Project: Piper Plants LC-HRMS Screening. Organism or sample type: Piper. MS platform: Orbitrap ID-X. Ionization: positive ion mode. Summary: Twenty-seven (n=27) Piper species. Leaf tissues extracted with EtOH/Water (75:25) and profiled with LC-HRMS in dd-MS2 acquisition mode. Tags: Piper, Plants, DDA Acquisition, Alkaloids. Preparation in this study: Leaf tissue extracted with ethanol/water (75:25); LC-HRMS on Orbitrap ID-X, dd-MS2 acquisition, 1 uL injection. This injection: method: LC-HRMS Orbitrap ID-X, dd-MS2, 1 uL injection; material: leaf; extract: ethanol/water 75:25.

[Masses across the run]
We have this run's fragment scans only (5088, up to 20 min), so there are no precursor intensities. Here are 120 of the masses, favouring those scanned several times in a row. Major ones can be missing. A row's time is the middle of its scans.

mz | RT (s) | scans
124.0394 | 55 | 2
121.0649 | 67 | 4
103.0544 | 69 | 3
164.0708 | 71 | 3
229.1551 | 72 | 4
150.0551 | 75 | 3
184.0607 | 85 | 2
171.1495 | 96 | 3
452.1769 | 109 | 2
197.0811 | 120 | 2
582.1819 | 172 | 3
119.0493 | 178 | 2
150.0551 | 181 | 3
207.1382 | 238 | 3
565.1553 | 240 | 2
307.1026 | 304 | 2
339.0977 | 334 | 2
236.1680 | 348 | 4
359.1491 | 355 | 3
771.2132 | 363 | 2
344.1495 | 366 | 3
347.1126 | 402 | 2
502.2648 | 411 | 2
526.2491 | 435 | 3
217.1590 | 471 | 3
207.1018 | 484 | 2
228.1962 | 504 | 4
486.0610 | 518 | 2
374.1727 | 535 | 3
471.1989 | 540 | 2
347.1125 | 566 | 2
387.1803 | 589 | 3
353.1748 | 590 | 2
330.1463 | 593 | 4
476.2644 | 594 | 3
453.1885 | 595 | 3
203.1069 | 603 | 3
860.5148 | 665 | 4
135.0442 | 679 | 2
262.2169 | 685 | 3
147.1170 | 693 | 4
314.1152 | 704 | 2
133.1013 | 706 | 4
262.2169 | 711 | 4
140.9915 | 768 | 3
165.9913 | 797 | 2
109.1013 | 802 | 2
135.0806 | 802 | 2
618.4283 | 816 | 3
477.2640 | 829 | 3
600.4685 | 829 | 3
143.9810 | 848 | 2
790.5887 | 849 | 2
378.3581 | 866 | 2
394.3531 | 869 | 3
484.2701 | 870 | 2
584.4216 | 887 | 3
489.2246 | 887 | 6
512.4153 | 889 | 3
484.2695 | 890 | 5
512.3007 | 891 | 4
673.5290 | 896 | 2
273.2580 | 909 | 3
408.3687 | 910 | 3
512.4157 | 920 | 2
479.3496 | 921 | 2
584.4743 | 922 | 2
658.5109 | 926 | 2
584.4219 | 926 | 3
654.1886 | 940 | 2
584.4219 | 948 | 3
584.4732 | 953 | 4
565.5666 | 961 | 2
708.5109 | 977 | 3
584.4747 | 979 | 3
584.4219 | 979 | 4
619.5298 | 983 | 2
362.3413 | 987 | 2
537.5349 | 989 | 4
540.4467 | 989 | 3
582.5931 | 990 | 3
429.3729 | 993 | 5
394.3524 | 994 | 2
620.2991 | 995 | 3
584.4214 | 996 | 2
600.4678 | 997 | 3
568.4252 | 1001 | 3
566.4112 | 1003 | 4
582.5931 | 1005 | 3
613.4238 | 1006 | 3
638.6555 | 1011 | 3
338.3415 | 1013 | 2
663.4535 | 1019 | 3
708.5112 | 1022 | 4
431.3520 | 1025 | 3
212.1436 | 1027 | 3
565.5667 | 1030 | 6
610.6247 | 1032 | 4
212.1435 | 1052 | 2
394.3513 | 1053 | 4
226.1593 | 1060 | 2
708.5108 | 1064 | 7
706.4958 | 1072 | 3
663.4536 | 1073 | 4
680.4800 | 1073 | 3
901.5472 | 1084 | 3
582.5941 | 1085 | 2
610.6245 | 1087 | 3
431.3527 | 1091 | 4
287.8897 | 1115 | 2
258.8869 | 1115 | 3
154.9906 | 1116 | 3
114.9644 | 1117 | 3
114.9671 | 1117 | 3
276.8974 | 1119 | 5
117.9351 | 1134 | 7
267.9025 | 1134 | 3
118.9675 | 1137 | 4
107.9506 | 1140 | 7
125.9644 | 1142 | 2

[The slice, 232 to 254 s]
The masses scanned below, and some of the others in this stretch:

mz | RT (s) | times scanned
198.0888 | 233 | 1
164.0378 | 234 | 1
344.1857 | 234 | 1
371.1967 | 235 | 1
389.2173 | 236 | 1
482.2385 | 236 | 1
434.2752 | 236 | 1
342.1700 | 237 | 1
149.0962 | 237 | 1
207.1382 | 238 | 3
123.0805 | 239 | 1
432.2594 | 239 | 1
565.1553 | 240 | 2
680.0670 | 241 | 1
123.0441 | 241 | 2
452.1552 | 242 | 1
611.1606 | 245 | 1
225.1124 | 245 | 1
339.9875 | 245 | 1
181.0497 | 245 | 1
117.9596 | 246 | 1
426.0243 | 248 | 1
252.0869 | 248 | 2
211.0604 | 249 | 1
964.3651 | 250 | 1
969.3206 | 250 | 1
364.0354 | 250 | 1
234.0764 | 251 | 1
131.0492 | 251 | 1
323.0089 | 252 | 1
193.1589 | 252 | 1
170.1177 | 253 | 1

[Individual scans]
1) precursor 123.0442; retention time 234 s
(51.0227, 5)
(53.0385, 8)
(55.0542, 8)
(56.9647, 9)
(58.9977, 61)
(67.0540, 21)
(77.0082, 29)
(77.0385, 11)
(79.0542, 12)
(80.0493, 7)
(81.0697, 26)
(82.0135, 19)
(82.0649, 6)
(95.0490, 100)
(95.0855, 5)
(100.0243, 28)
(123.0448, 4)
Likely formula C7H6O2 ([M+H]+, ion C7H7O2+).

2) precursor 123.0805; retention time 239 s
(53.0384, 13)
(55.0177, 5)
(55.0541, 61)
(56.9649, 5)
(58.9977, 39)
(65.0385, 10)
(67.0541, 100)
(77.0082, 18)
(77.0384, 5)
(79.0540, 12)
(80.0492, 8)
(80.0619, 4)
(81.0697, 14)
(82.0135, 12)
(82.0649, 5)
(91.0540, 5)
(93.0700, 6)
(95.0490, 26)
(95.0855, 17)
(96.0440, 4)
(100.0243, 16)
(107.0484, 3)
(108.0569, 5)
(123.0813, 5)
Composition C8H11O+; not identified further.
Fragment ions: 123.0813 = C8H11O+ precursor; 95.0855 = C7H11+ (CO lost); 95.0490 = C6H7O+ (C2H4 lost); 93.0700 = C7H9+ (CH2O lost); 91.0540 = C7H7+ (CH4O lost); 81.0697 = C6H9+ (C2H2O lost); 79.0540 = C6H7+ (C2H4O lost); 77.0384 = C6H5+ (C2H6O lost); 67.0541 = C5H7+ (C3H4O lost); 65.0385 = C5H5+ (C3H6O lost); 55.0541 = C4H7+ (C4H4O lost); 55.0177 = C3H3O+ (C5H8 lost); 53.0384 = C4H5+ (C4H6O lost)

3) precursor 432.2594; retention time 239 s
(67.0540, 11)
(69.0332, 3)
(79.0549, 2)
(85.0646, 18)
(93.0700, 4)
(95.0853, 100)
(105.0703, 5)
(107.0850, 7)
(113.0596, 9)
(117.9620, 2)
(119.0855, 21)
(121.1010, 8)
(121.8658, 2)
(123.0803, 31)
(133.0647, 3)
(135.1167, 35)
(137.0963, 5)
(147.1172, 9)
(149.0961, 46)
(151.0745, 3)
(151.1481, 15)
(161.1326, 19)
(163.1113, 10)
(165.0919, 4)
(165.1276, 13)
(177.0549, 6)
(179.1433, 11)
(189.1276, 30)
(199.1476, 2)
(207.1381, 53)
Likely formula C21H34O8 ([M+NH4]+, ion C21H38NO8+).
Fragment ions: 207.1381 = C13H19O2+; 189.1276 = C13H17O+; 179.1433 = C12H19O+; 177.0549 = C10H9O3+; 165.1276 = C11H17O+; 163.1113 = C11H15O+; 161.1326 = C12H17+; 151.1481 = C11H19+; 149.0961 = C10H13O+; 147.1172 = C11H15+; 137.0963 = C9H13O+; 135.1167 = C10H15+; 123.0803 = C8H11O+; 121.1010 = C9H13+; 119.0855 = C9H11+; 113.0596 = C6H9O2+; 107.0850 = C8H11+; 105.0703 = C8H9+; 95.0853 = C7H11+; 85.0646 = C5H9O+; 67.0540 = C5H7+

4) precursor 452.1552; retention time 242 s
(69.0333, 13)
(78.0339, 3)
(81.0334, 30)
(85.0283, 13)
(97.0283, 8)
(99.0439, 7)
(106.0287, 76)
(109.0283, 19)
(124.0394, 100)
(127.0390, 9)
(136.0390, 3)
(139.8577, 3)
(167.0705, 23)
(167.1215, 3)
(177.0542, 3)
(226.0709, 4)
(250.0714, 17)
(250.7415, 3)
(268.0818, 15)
Composition C21H26NO10+; not identified further.
Fragment ions: 268.0818 = C12H14NO6+; 250.0714 = C12H12NO5+; 167.0705 = C9H11O3+; 127.0390 = C6H7O3+; 124.0394 = C6H6NO2+; 109.0283 = C6H5O2+; 106.0287 = C6H4NO+; 99.0439 = C5H7O2+; 97.0283 = C5H5O2+; 85.0283 = C4H5O2+; 81.0334 = C5H5O+; 69.0333 = C4H5O+

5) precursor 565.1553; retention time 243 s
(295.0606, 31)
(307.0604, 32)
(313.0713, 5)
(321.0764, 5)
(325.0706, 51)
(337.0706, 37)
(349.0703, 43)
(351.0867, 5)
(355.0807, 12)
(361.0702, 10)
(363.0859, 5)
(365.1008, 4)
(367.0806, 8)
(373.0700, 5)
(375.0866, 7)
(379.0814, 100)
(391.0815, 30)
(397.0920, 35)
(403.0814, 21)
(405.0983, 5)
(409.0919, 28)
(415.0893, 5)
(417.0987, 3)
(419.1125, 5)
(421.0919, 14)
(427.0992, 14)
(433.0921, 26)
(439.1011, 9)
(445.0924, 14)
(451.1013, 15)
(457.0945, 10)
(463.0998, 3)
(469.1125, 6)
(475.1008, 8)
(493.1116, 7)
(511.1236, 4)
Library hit: Isoschaftoside; C26H28O14; [M+H]+; O=c1cc(-c2ccc(O)cc2)oc2c(C3OC(CO)C(O)C(O)C3O)c(O)c(C3OCC(O)C(O)C3O)c(O)c12.
Fragment ions: 475.1008 = C26H19O9+; 451.1013 = C24H19O9+; 445.0924 = C25H17O8+; 439.1011 = C23H19O9+; 433.0921 = C24H17O8+; 421.0919 = C23H17O8+; 419.1125 = C24H19O7+; 403.0814 = C23H15O7+; 397.0920 = C21H17O8+; 367.0806 = C20H15O7+; 365.1008 = C21H17O6+; 355.0807 = C19H15O7+; 351.0867 = C20H15O6+; 337.0706 = C19H13O6+; 325.0706 = C18H13O6+; 321.0764 = C19H13O5+; 313.0713 = C17H13O6+; 307.0604 = C18H11O5+; 295.0606 = C17H11O5+

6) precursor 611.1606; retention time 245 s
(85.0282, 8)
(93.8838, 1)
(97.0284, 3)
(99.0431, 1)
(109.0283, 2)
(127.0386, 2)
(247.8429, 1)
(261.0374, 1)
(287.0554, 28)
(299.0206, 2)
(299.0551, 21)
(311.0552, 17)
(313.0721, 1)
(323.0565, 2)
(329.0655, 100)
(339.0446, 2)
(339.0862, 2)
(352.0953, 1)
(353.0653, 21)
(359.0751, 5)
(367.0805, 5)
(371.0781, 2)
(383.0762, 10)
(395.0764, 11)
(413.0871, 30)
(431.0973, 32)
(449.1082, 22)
Composition C27H31O16+; not identified further.
Fragment ions: 449.1082 = C21H21O11+; 431.0973 = C21H19O10+; 413.0871 = C21H17O9+; 383.0762 = C20H15O8+; 367.0805 = C20H15O7+; 359.0751 = C18H15O8+; 353.0653 = C19H13O7+; 329.0655 = C17H13O7+; 311.0552 = C17H11O6+; 299.0551 = C16H11O6+; 287.0554 = C15H11O6+; 85.0282 = C4H5O2+

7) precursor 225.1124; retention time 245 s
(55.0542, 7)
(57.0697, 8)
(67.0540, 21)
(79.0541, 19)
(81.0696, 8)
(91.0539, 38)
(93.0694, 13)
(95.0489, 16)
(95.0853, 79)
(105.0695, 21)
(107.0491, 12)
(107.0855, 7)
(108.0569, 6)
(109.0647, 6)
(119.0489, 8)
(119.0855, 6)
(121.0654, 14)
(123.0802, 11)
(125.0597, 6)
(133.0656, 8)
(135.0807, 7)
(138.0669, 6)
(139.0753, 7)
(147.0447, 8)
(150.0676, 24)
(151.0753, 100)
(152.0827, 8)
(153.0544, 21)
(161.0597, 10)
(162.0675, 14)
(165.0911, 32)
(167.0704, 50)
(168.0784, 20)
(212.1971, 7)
Composition C12H17O4+; not identified further. Likely class: Benzene and substituted derivatives.
Fragment ions: 168.0784 = C9H12O3+•; 167.0704 = C9H11O3+ (C3H6O lost); 165.0911 = C10H13O2+ (C2H4O2 lost); 162.0675 = C10H10O2+•; 161.0597 = C10H9O2+; 153.0544 = C8H9O3+ (C4H8O lost); 151.0753 = C9H11O2+ (C3H6O2 lost); 150.0676 = C9H10O2+•; 147.0447 = C9H7O2+; 139.0753 = C8H11O2+ (C4H6O2 lost); 135.0807 = C9H11O+ (C3H6O3 lost); 133.0656 = C9H9O+ (C3H8O3 lost); 125.0597 = C7H9O2+; 123.0802 = C8H11O+; 121.0654 = C8H9O+; 119.0855 = C9H11+; 119.0489 = C8H7O+; 109.0647 = C7H9O+; 107.0855 = C8H11+; 107.0491 = C7H7O+; 105.0695 = C8H9+; 95.0853 = C7H11+; 95.0489 = C6H7O+; 93.0694 = C7H9+; 91.0539 = C7H7+; 81.0696 = C6H9+; 79.0541 = C6H7+; 67.0540 = C5H7+; 57.0697 = C4H9+; 55.0542 = C4H7+

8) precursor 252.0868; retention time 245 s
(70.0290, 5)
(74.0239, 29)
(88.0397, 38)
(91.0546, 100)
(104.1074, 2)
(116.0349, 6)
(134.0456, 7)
Putatively Phenylacetylaspartic acid (C12H13NO5, [M+H]+): O=C(O)CC(NC(=O)Cc1ccccc1)C(=O)O.
Fragment ions: 134.0456 = C4H8NO4+; 116.0349 = C4H6NO3+; 91.0546 = C7H7+ benzyl/tropylium; 88.0397 = C3H6NO2+; 74.0239 = C2H4NO2+; 70.0290 = C3H4NO+

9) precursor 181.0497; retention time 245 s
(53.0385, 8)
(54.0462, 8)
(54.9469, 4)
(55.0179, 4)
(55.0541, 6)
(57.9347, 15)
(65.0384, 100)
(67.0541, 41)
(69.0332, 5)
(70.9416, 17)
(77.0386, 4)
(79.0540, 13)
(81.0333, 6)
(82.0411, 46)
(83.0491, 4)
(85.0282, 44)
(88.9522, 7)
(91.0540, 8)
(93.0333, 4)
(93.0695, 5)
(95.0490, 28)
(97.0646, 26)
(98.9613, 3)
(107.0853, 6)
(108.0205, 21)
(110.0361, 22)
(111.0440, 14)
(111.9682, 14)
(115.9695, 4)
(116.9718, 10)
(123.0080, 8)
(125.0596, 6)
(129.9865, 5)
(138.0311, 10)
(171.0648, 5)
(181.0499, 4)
Composition C9H9O4+; not identified further.
Fragment ions: 181.0499 = C9H9O4+ precursor; 125.0596 = C7H9O2+ (C2O2 lost); 111.0440 = C6H7O2+ (C3H2O2 lost); 110.0361 = C6H6O2+•; 108.0205 = C6H4O2+•; 97.0646 = C6H9O+ (C3O3 lost); 95.0490 = C6H7O+ (C3H2O3 lost); 93.0695 = C7H9+ (C2O4 lost); 91.0540 = C7H7+ (C2H2O4 lost); 85.0282 = C4H5O2+ (C5H4O2 lost); 81.0333 = C5H5O+; 79.0540 = C6H7+; 69.0332 = C4H5O+; 67.0541 = C5H7+; 65.0384 = C5H5+; 53.0385 = C4H5+

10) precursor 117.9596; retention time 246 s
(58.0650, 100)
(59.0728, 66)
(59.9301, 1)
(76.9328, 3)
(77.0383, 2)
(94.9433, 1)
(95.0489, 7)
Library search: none. Formula: undetermined.

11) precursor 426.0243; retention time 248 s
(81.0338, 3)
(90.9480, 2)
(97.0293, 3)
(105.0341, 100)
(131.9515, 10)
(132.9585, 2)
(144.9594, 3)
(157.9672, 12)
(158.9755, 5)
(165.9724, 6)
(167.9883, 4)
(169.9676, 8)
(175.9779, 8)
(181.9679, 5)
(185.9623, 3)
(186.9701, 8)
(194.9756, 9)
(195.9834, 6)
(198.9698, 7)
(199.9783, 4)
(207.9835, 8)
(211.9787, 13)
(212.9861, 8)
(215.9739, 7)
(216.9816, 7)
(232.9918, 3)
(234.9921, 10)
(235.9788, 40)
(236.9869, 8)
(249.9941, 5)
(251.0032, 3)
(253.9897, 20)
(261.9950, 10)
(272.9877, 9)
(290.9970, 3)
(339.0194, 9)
Reads as inorganic or metal-containing ion.

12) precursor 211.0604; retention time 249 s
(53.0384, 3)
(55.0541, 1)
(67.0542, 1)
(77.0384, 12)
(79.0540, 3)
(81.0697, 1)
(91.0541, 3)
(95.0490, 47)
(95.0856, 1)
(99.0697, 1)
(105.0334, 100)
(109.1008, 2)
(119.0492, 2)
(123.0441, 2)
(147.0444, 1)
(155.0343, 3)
Composition C10H11O5+; not identified further.
Fragment ions: 105.0334 = C7H5O+; 95.0490 = C6H7O+; 77.0384 = C6H5+

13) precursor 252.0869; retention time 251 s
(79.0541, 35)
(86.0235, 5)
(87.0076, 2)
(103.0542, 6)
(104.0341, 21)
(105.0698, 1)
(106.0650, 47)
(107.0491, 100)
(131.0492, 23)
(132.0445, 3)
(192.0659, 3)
Likely formula C12H13NO5 ([M+H]+, ion C12H14NO5+).
Fragment ions: 131.0492 = C9H7O+; 107.0491 = C7H7O+; 106.0650 = C7H8N+; 104.0341 = C3H6NO3+; 103.0542 = C8H7+; 86.0235 = C3H4NO2+; 79.0541 = C6H7+
Chance of each structure for C12H13NO5 [M+H]+: O=C(O)CC(=O)NC(CC(=O)O)c1ccccc1 (in silico), p=22%; not listed, p=78%

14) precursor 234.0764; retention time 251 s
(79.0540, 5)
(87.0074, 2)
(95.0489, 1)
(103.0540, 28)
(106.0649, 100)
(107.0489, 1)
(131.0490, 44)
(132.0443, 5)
Likely formula C12H11NO4 ([M+H]+, ion C12H12NO4+).
Fragment ions: 132.0443 = C8H6NO+; 131.0490 = C9H7O+; 106.0649 = C7H8N+; 103.0540 = C8H7+; 79.0540 = C6H7+

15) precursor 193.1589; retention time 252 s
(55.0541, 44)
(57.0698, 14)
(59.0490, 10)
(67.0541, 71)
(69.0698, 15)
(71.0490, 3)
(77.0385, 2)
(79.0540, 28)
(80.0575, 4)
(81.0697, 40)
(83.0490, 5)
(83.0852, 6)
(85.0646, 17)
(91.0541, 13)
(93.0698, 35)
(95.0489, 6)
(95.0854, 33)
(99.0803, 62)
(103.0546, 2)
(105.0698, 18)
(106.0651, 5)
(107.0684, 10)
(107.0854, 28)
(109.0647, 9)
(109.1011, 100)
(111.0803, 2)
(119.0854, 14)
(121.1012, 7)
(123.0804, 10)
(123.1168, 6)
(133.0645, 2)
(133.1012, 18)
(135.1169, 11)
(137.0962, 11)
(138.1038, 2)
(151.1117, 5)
Likely formula C13H20O ([M+H]+, ion C13H21O+).
Fragment ions: 151.1117 = C10H15O+ (C3H6 lost); 137.0962 = C9H13O+ (C4H8 lost); 135.1169 = C10H15+ (C3H6O lost); 133.1012 = C10H13+ (C3H8O lost); 123.1168 = C9H15+ (C4H6O lost); 123.0804 = C8H11O+ (C5H10 lost); 121.1012 = C9H13+ (C4H8O lost); 119.0854 = C9H11+ (C4H10O lost); 109.1011 = C8H13+ (C5H8O lost); 109.0647 = C7H9O+ (C6H12 lost); 107.0854 = C8H11+ (C5H10O lost); 105.0698 = C8H9+ (C5H12O lost); 99.0803 = C6H11O+ (C7H10 lost); 95.0854 = C7H11+ (C6H10O lost); 95.0489 = C6H7O+ (C7H14 lost); 93.0698 = C7H9+; 91.0541 = C7H7+; 85.0646 = C5H9O+; 83.0852 = C6H11+; 83.0490 = C5H7O+; 81.0697 = C6H9+; 79.0540 = C6H7+; 69.0698 = C5H9+; 67.0541 = C5H7+; 59.0490 = C3H7O+; 57.0698 = C4H9+; 55.0541 = C4H7+
Chance of each structure for C13H20O [M+H]+: Ionone, CC(=O)C=CC1C(C)=CCCC1(C)C, p=13%; pseudoionone, CC(=O)C=CC=C(C)CCC=C(C)C, p=13%; Edulan II, CC1CC=C2C(C)(C)CC=CC2(C)O1, p=3%; not listed, p=71%

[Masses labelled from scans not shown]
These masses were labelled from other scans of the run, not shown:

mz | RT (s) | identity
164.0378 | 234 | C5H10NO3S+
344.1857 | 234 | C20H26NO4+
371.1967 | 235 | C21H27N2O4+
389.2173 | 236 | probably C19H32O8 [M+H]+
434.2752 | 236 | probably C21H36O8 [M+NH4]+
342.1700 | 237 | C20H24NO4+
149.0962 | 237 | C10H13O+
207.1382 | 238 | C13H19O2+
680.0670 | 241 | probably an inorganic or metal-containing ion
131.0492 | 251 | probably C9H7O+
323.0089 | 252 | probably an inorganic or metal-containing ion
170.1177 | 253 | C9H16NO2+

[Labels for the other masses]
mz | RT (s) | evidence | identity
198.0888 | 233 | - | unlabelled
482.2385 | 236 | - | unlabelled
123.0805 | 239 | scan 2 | C8H11O+
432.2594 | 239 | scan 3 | probably C21H34O8 [M+NH4]+
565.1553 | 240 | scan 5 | putatively Isoschaftoside, C26H28O14 [M+H]+
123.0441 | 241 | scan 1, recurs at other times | probably C7H6O2 [M+H]+ (perhaps background, or a peak's tail)
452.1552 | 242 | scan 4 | C21H26NO10+
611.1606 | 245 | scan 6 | C27H31O16+
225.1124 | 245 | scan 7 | C12H17O4+
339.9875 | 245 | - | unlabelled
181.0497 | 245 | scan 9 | C9H9O4+
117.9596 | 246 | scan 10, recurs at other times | unlabelled (perhaps background, or a peak's tail)
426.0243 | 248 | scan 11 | probably an inorganic or metal-containing ion
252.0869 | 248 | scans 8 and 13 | putatively Phenylacetylaspartic acid, C12H13NO5 [M+H]+
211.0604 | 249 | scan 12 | C10H11O5+
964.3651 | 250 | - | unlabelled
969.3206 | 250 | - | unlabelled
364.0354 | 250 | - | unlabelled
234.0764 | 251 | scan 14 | probably C12H11NO4 [M+H]+
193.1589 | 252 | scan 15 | probably C13H20O [M+H]+